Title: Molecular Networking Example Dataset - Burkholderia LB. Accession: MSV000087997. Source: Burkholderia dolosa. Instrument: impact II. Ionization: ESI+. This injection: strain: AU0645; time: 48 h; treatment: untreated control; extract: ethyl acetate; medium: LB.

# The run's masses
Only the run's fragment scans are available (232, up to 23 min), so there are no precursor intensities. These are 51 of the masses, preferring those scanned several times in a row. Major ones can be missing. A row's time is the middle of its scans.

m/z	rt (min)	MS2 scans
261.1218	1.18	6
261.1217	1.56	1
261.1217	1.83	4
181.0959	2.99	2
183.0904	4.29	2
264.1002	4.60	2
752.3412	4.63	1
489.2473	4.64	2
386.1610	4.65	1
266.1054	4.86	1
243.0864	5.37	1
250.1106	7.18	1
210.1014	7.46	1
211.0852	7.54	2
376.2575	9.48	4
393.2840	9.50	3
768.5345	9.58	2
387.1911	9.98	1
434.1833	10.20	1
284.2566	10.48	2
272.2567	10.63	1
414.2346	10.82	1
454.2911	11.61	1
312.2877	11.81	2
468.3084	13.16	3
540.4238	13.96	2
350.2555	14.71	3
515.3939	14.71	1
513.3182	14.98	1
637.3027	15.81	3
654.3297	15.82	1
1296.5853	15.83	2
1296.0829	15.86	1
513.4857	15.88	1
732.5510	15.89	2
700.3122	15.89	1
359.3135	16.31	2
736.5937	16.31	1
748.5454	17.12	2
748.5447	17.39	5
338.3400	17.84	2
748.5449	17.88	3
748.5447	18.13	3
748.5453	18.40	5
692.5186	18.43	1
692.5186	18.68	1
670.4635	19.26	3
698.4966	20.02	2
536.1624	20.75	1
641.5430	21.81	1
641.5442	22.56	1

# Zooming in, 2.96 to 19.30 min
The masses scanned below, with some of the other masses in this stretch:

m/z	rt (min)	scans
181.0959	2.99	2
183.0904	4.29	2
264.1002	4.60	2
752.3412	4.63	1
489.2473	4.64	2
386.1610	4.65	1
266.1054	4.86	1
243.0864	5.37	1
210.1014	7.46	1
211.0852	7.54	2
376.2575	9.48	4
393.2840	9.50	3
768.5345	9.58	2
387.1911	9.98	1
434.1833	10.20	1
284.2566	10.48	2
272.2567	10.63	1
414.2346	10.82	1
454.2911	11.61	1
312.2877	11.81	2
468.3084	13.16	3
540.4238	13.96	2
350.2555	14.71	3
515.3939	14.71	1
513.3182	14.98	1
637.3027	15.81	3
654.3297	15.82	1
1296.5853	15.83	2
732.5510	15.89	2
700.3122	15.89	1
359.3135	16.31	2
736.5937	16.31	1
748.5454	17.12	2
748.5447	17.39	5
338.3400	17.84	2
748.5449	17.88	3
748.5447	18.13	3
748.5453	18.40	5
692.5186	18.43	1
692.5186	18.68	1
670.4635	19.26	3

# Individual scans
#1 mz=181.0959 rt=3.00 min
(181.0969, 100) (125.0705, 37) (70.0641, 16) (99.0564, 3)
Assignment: Tentative composition C9H13N2O2+. (p = 0.82).
Assigned peaks:
- 70.0641 C4H8N+
- 99.0564 C4H7N2O+ (C5H6O lost)
- 125.0705 C6H9N2O+ (C3H4O lost)
- 181.0969 C9H13N2O2+ precursor

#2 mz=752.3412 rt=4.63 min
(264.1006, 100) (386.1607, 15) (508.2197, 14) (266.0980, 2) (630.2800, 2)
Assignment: Ion C35H51N7NaO8S+, likely [M+Na]+ of C35H51N7O8S; structure open. Another ion of the same compound would help confirm this. (p = 0.83)

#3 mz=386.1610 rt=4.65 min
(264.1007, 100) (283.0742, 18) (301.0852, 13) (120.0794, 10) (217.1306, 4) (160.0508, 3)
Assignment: Ranked ion formulas (unconfirmed): C21H24NO6+, score 0.36; C21H25ClN3O2+, score 0.11.

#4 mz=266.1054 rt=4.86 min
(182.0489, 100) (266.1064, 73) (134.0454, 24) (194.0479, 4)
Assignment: Ion C11H16N5OS+, likely [M+H]+ of C11H15N5OS; structure open. (p = 0.87).
Assigned peaks:
- 134.0454 C5H4N5+
- 182.0489 C6H8N5S+ (C5H8O lost)
- 266.1064 C11H16N5OS+ precursor
Chance of each structure for C11H15N5OS [M+H]+:
- CSc1nc(NCC=C(C)CO)c2[nH]cnc2n1 (0.34)
- C=C(C)CC(O)Nc1nc(SC)nc2nc[nH]c12 (0.05)
- 2-methylsulfanyl-9-(oxan-2-yl)purin-6-amine, CSc1nc(N)c2ncn(C3CCCCO3)c2n1 (0.05)
- not listed (0.56)

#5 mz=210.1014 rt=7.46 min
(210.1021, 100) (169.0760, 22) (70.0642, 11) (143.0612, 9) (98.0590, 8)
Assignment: Composition C13H12N3+; not identified further. A better scan would help confirm this. (p = 0.98).
Assigned peaks:
- 143.0612 C9H7N2+ (C4H5N lost)
- 169.0760 C11H9N2+ (C2H3N lost)
- 210.1021 C13H12N3+ precursor

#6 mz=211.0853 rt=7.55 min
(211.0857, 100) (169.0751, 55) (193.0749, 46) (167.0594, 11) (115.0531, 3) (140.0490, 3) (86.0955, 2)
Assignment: Likely 1-acetyl beta carboline, CC(=O)c1nccc2c1[nH]c1ccccc12 (C13H10N2O, [M+H]+). (p = 0.74).
Assigned peaks:
- 115.0531 C9H7+ (C4H4N2O lost)
- 140.0490 C10H6N+ (C3H5NO lost)
- 167.0594 C11H7N2+ (C2H4O lost)
- 169.0751 C11H9N2+ (C2H2O lost)
- 193.0749 C13H9N2+ (H2O lost)
- 211.0857 C13H11N2O+ precursor
Chance of each structure for C13H10N2O [M+H]+:
- 1-acetyl beta carboline, CC(=O)c1nccc2c1[nH]c1ccccc12 (0.74)
- 1-(3H-benzo[e]benzimidazol-2-yl)ethanone, CC(=O)c1nc2c(ccc3ccccc32)[nH]1 (0.05)
- not listed (0.21)

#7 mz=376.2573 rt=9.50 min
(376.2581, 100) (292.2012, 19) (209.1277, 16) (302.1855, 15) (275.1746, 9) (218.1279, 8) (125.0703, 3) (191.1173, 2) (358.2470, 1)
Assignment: [M+H]+ of C21H33N3O3; best candidate, uncertain: CC(C)(C)C(=O)Nc1cc(NC(=O)C(C)(C)C)cc(NC(=O)C(C)(C)C)c1. (p = 0.69). Class: Benzene and substituted derivatives.
Assigned peaks:
- 125.0703 C6H9N2O+
- 191.1173 C11H15N2O+
- 209.1277 C11H17N2O2+
- 218.1279 C12H16N3O+
- 275.1746 C16H23N2O2+
- 292.2012 C16H26N3O2+ (C5H8O lost)
- 302.1855 C17H24N3O2+ (C4H10O lost)
- 376.2581 C21H34N3O3+ precursor
Chance of each structure for C21H33N3O3 [M+H]+:
- CC(C)(C)C(=O)Nc1cc(NC(=O)C(C)(C)C)cc(NC(=O)C(C)(C)C)c1 (0.69)
- not listed (0.31)

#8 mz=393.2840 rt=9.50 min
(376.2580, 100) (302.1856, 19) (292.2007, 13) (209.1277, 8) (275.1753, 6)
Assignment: Comes out with scan 7, and together they fit one molecule, C21H33N3O3, as [M+H]+ there and [M+NH4]+ here. [M+NH4]+ of C21H33N3O3; best candidate, uncertain: CC(C)(C)C(=O)Nc1cc(NC(=O)C(C)(C)C)cc(NC(=O)C(C)(C)C)c1. (p = 0.65).
Assigned peaks:
- 209.1277 C11H17N2O2+
- 275.1753 C16H23N2O2+
- 292.2007 C16H26N3O2+
- 376.2580 C21H34N3O3+ (NH3 lost)
Chance of each structure for C21H33N3O3 [M+NH4]+:
- CC(C)(C)C(=O)Nc1cc(NC(=O)C(C)(C)C)cc(NC(=O)C(C)(C)C)c1 (0.65)
- N-[3,5-bis(2-methylbutanoylamino)phenyl]-2-methylbutanamide, CCC(C)C(=O)Nc1cc(NC(=O)C(C)CC)cc(NC(=O)C(C)CC)c1 (0.05)
- not listed (0.30)

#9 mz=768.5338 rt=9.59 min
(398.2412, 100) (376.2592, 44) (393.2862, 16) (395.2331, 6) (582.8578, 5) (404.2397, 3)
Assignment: Tentative composition C42H70N7O6+. Another ion of the same compound would help confirm this. (p = 0.51)

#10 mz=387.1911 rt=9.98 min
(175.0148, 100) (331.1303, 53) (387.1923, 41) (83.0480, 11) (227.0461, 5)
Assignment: Tentative composition C21H27N2O5+. A better scan would help confirm this.

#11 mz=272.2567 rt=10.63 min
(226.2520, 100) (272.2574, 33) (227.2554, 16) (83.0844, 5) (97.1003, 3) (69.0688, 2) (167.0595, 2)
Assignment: Tentatively 2-aminohexadecanoic acid, CCCCCCCCCCCCCCC(N)C(=O)O or a related isomer (C16H33NO2, [M+H]+). (p = 0.53). Class: Carboxylic acids and derivatives.
Assigned peaks:
- 83.0844 C6H11+
- 226.2520 C15H32N+ (CH2O2 lost)
- 272.2574 C16H34NO2+ precursor

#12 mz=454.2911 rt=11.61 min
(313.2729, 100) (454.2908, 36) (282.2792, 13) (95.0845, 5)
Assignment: Ion C21H45NO7P+, likely [M+H]+ of C21H44NO7P; structure open. (p = 0.98). Class: Glycerophospholipids.
Assigned peaks:
- 95.0845 C7H11+
- 282.2792 C18H36NO+
- 313.2729 C19H37O3+
- 454.2908 C21H45NO7P+ precursor

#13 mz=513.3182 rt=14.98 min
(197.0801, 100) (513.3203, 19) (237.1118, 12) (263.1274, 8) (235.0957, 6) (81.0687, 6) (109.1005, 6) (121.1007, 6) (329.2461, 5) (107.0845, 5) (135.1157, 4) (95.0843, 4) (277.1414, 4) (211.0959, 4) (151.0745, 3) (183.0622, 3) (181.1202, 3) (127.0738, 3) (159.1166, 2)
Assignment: Ranked ion formulas (unconfirmed): C31H45O6+, score 0.35; C29H46NaO6+, score 0.09.

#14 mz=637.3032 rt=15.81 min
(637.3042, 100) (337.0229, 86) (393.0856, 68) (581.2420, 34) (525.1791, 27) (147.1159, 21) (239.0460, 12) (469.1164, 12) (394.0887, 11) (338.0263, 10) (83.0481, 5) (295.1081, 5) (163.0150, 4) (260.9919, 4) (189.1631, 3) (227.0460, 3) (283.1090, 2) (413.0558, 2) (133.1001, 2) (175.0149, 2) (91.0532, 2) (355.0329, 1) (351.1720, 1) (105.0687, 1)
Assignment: Tentative composition C33H51O8P2+. (p = 0.58).
Assigned peaks:
- 83.0481 C5H7O+
- 147.1159 C11H15+
- 163.0150 C5H8O4P+
- 393.0856 C15H23O8P2+
- 469.1164 C21H27O8P2+
- 525.1791 C25H35O8P2+
- 581.2420 C29H43O8P2+ (C4H8 lost)
- 637.3042 C33H51O8P2+ precursor

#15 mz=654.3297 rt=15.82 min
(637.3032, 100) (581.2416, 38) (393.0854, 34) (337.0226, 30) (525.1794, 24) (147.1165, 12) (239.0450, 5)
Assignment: [M+NH4]+ of C33H50O8P2; best candidate, uncertain: CC(C)(C)c1ccc(OP2(=O)OCC3(CO2)COP(=O)(Oc2ccc(C(C)(C)C)cc2C(C)(C)C)OC3)c(C(C)(C)C)c1. (p = 0.66).
Assigned peaks:
- 147.1165 C11H15+
- 393.0854 C15H23O8P2+
- 525.1794 C25H35O8P2+
- 581.2416 C29H43O8P2+ (C4H11N lost)
- 637.3032 C33H51O8P2+ (NH3 lost)
Chance of each structure for C33H50O8P2 [M+NH4]+:
- CC(C)(C)c1ccc(OP2(=O)OCC3(CO2)COP(=O)(Oc2ccc(C(C)(C)C)cc2C(C)(C)C)OC3)c(C(C)(C)C)c1 (0.66)
- not listed (0.34)

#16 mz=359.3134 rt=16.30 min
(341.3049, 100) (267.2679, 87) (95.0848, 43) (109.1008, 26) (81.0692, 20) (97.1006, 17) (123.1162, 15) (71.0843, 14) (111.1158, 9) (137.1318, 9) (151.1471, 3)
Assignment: Likely the lipid MG 18:0 (C21H42O4, [M+H]+). (p = 0.73).
Assigned peaks:
- 71.0843 C5H11+
- 81.0692 C6H9+
- 95.0848 C7H11+
- 97.1006 C7H13+
- 109.1008 C8H13+
- 111.1158 C8H15+
- 123.1162 C9H15+
- 137.1318 C10H17+
- 267.2679 C18H35O+ (C3H8O3 lost)
- 341.3049 C21H41O3+ (H2O lost)

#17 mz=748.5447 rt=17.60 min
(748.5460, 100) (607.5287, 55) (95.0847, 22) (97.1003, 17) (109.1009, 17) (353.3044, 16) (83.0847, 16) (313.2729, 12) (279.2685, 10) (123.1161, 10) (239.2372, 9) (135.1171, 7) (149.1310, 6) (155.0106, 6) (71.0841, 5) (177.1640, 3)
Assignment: Tentative composition C40H79NO9P+. (p = 0.52).
Assigned peaks:
- 71.0841 C5H11+
- 83.0847 C6H11+
- 95.0847 C7H11+
- 97.1003 C7H13+
- 109.1009 C8H13+
- 123.1161 C9H15+
- 135.1171 C10H15+
- 149.1310 C11H17+
- 177.1640 C13H21+
- 239.2372 C16H31O+
- 279.2685 C19H35O+
- 313.2729 C19H37O3+
- 353.3044 C22H41O3+
- 607.5287 C38H71O5+
- 748.5460 C40H79NO9P+ precursor

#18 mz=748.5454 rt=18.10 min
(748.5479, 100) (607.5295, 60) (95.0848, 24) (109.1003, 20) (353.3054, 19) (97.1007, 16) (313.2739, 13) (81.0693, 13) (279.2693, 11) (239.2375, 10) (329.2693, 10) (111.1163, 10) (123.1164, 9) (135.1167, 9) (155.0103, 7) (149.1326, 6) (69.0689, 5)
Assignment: Tentative composition C40H79NO9P+. (p = 0.52).
Assigned peaks:
- 69.0689 C5H9+
- 81.0693 C6H9+
- 95.0848 C7H11+
- 97.1007 C7H13+
- 109.1003 C8H13+
- 111.1163 C8H15+
- 123.1164 C9H15+
- 135.1167 C10H15+
- 149.1326 C11H17+
- 239.2375 C16H31O+
- 279.2693 C19H35O+
- 313.2739 C19H37O3+
- 353.3054 C22H41O3+
- 607.5295 C38H71O5+
- 748.5479 C40H79NO9P+ precursor

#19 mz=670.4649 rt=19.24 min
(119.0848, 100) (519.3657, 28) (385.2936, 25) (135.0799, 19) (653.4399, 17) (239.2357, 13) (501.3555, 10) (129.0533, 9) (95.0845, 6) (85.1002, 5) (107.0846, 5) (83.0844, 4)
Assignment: Tentative composition C40H64NO7+. (p = 0.70).
Assigned peaks:
- 83.0844 C6H11+
- 85.1002 C6H13+
- 95.0845 C7H11+
- 107.0846 C8H11+
- 119.0848 C9H11+
- 129.0533 C6H9O3+
- 135.0799 C9H11O+
- 239.2357 C16H31O+
- 385.2936 C22H41O5+
- 501.3555 C31H49O5+
- 519.3657 C31H51O6+
- 653.4399 C40H61O7+ (NH3 lost)
Chance of each structure for C40H60O7 [M+NH4]+:
- CCCCCCCCCCCCCCCC(=O)OCC(O)C1OC(c2ccc(C)c(C)c2)OC2COC(c3ccc(C)c(C)c3)OC21 (in silico) (0.11)
- CCCCCCCCCCCCCCCC(=O)OC(CO)C1OC(c2ccc(C)c(C)c2)OC2COC(c3ccc(C)c(C)c3)OC21 (in silico) (0.03)
- not listed (0.86)

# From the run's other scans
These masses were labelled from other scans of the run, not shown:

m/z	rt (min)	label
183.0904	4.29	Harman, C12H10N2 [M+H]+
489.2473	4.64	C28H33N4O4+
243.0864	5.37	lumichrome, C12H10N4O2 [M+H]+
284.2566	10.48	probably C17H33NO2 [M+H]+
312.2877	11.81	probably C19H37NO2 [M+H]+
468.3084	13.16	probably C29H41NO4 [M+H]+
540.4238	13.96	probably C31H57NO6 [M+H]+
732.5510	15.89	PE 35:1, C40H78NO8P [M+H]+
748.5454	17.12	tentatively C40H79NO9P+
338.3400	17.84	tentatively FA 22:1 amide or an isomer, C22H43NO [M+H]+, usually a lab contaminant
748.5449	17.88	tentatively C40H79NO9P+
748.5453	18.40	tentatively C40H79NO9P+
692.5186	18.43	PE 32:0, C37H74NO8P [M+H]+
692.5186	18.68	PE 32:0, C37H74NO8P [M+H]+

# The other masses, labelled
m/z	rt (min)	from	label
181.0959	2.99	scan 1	tentatively C9H13N2O2+
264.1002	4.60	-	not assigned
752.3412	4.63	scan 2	probably C35H51N7O8S [M+Na]+
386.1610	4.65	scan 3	not assigned
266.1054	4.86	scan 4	probably C11H15N5OS [M+H]+
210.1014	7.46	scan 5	probably C13H12N3+
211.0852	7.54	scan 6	likely 1-acetyl beta carboline, C13H10N2O [M+H]+
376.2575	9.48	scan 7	tentatively CC(C)(C)C(=O)Nc1cc(NC(=O)C(C)(C)C)cc(NC(=O)C(C)(C)C)c1, C21H33N3O3 [M+H]+, usually a lab contaminant
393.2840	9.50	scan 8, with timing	probably [M+NH4]+ of the molecule that gives 376.2575 (C21H33N3O3), usually a lab contaminant
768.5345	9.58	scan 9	tentatively C42H70N7O6+
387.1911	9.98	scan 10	tentatively C21H27N2O5+
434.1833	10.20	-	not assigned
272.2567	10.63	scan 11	tentatively 2-aminohexadecanoic acid or an isomer, C16H33NO2 [M+H]+
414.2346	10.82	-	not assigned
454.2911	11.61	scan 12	probably C21H44NO7P [M+H]+
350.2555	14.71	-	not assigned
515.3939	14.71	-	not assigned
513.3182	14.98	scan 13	not assigned
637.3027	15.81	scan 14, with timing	probably [M+H]+ of the molecule that gives 654.3297 (C33H50O8P2), usually a lab contaminant
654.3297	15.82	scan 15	tentatively CC(C)(C)c1ccc(OP2(=O)OCC3(CO2)COP(=O)(Oc2ccc(C(C)(C)C)cc2C(C)(C)C)OC3)c(C(C)(C)C)c1, C33H50O8P2 [M+NH4]+, usually a lab contaminant
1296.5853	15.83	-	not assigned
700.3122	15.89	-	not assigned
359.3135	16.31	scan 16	likely MG 18:0, C21H42O4 [M+H]+
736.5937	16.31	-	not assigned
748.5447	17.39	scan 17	tentatively C40H79NO9P+
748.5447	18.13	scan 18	tentatively C40H79NO9P+
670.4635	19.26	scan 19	tentatively C40H64NO7+

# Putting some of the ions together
- At 9.48 min, 2 masses probably come from one molecule, tentatively CC(C)(C)C(=O)Nc1cc(NC(=O)C(C)(C)C)cc(NC(=O)C(C)(C)C)c1 (C21H33N3O3), usually a lab contaminant: 376.2575 [M+H]+ and 393.2840 [M+NH4]+.
- At 15.82 min, 2 masses probably come from one molecule, tentatively CC(C)(C)c1ccc(OP2(=O)OCC3(CO2)COP(=O)(Oc2ccc(C(C)(C)C)cc2C(C)(C)C)OC3)c(C(C)(C)C)c1 (C33H50O8P2), usually a lab contaminant: 654.3297 [M+NH4]+ and 637.3027 [M+H]+.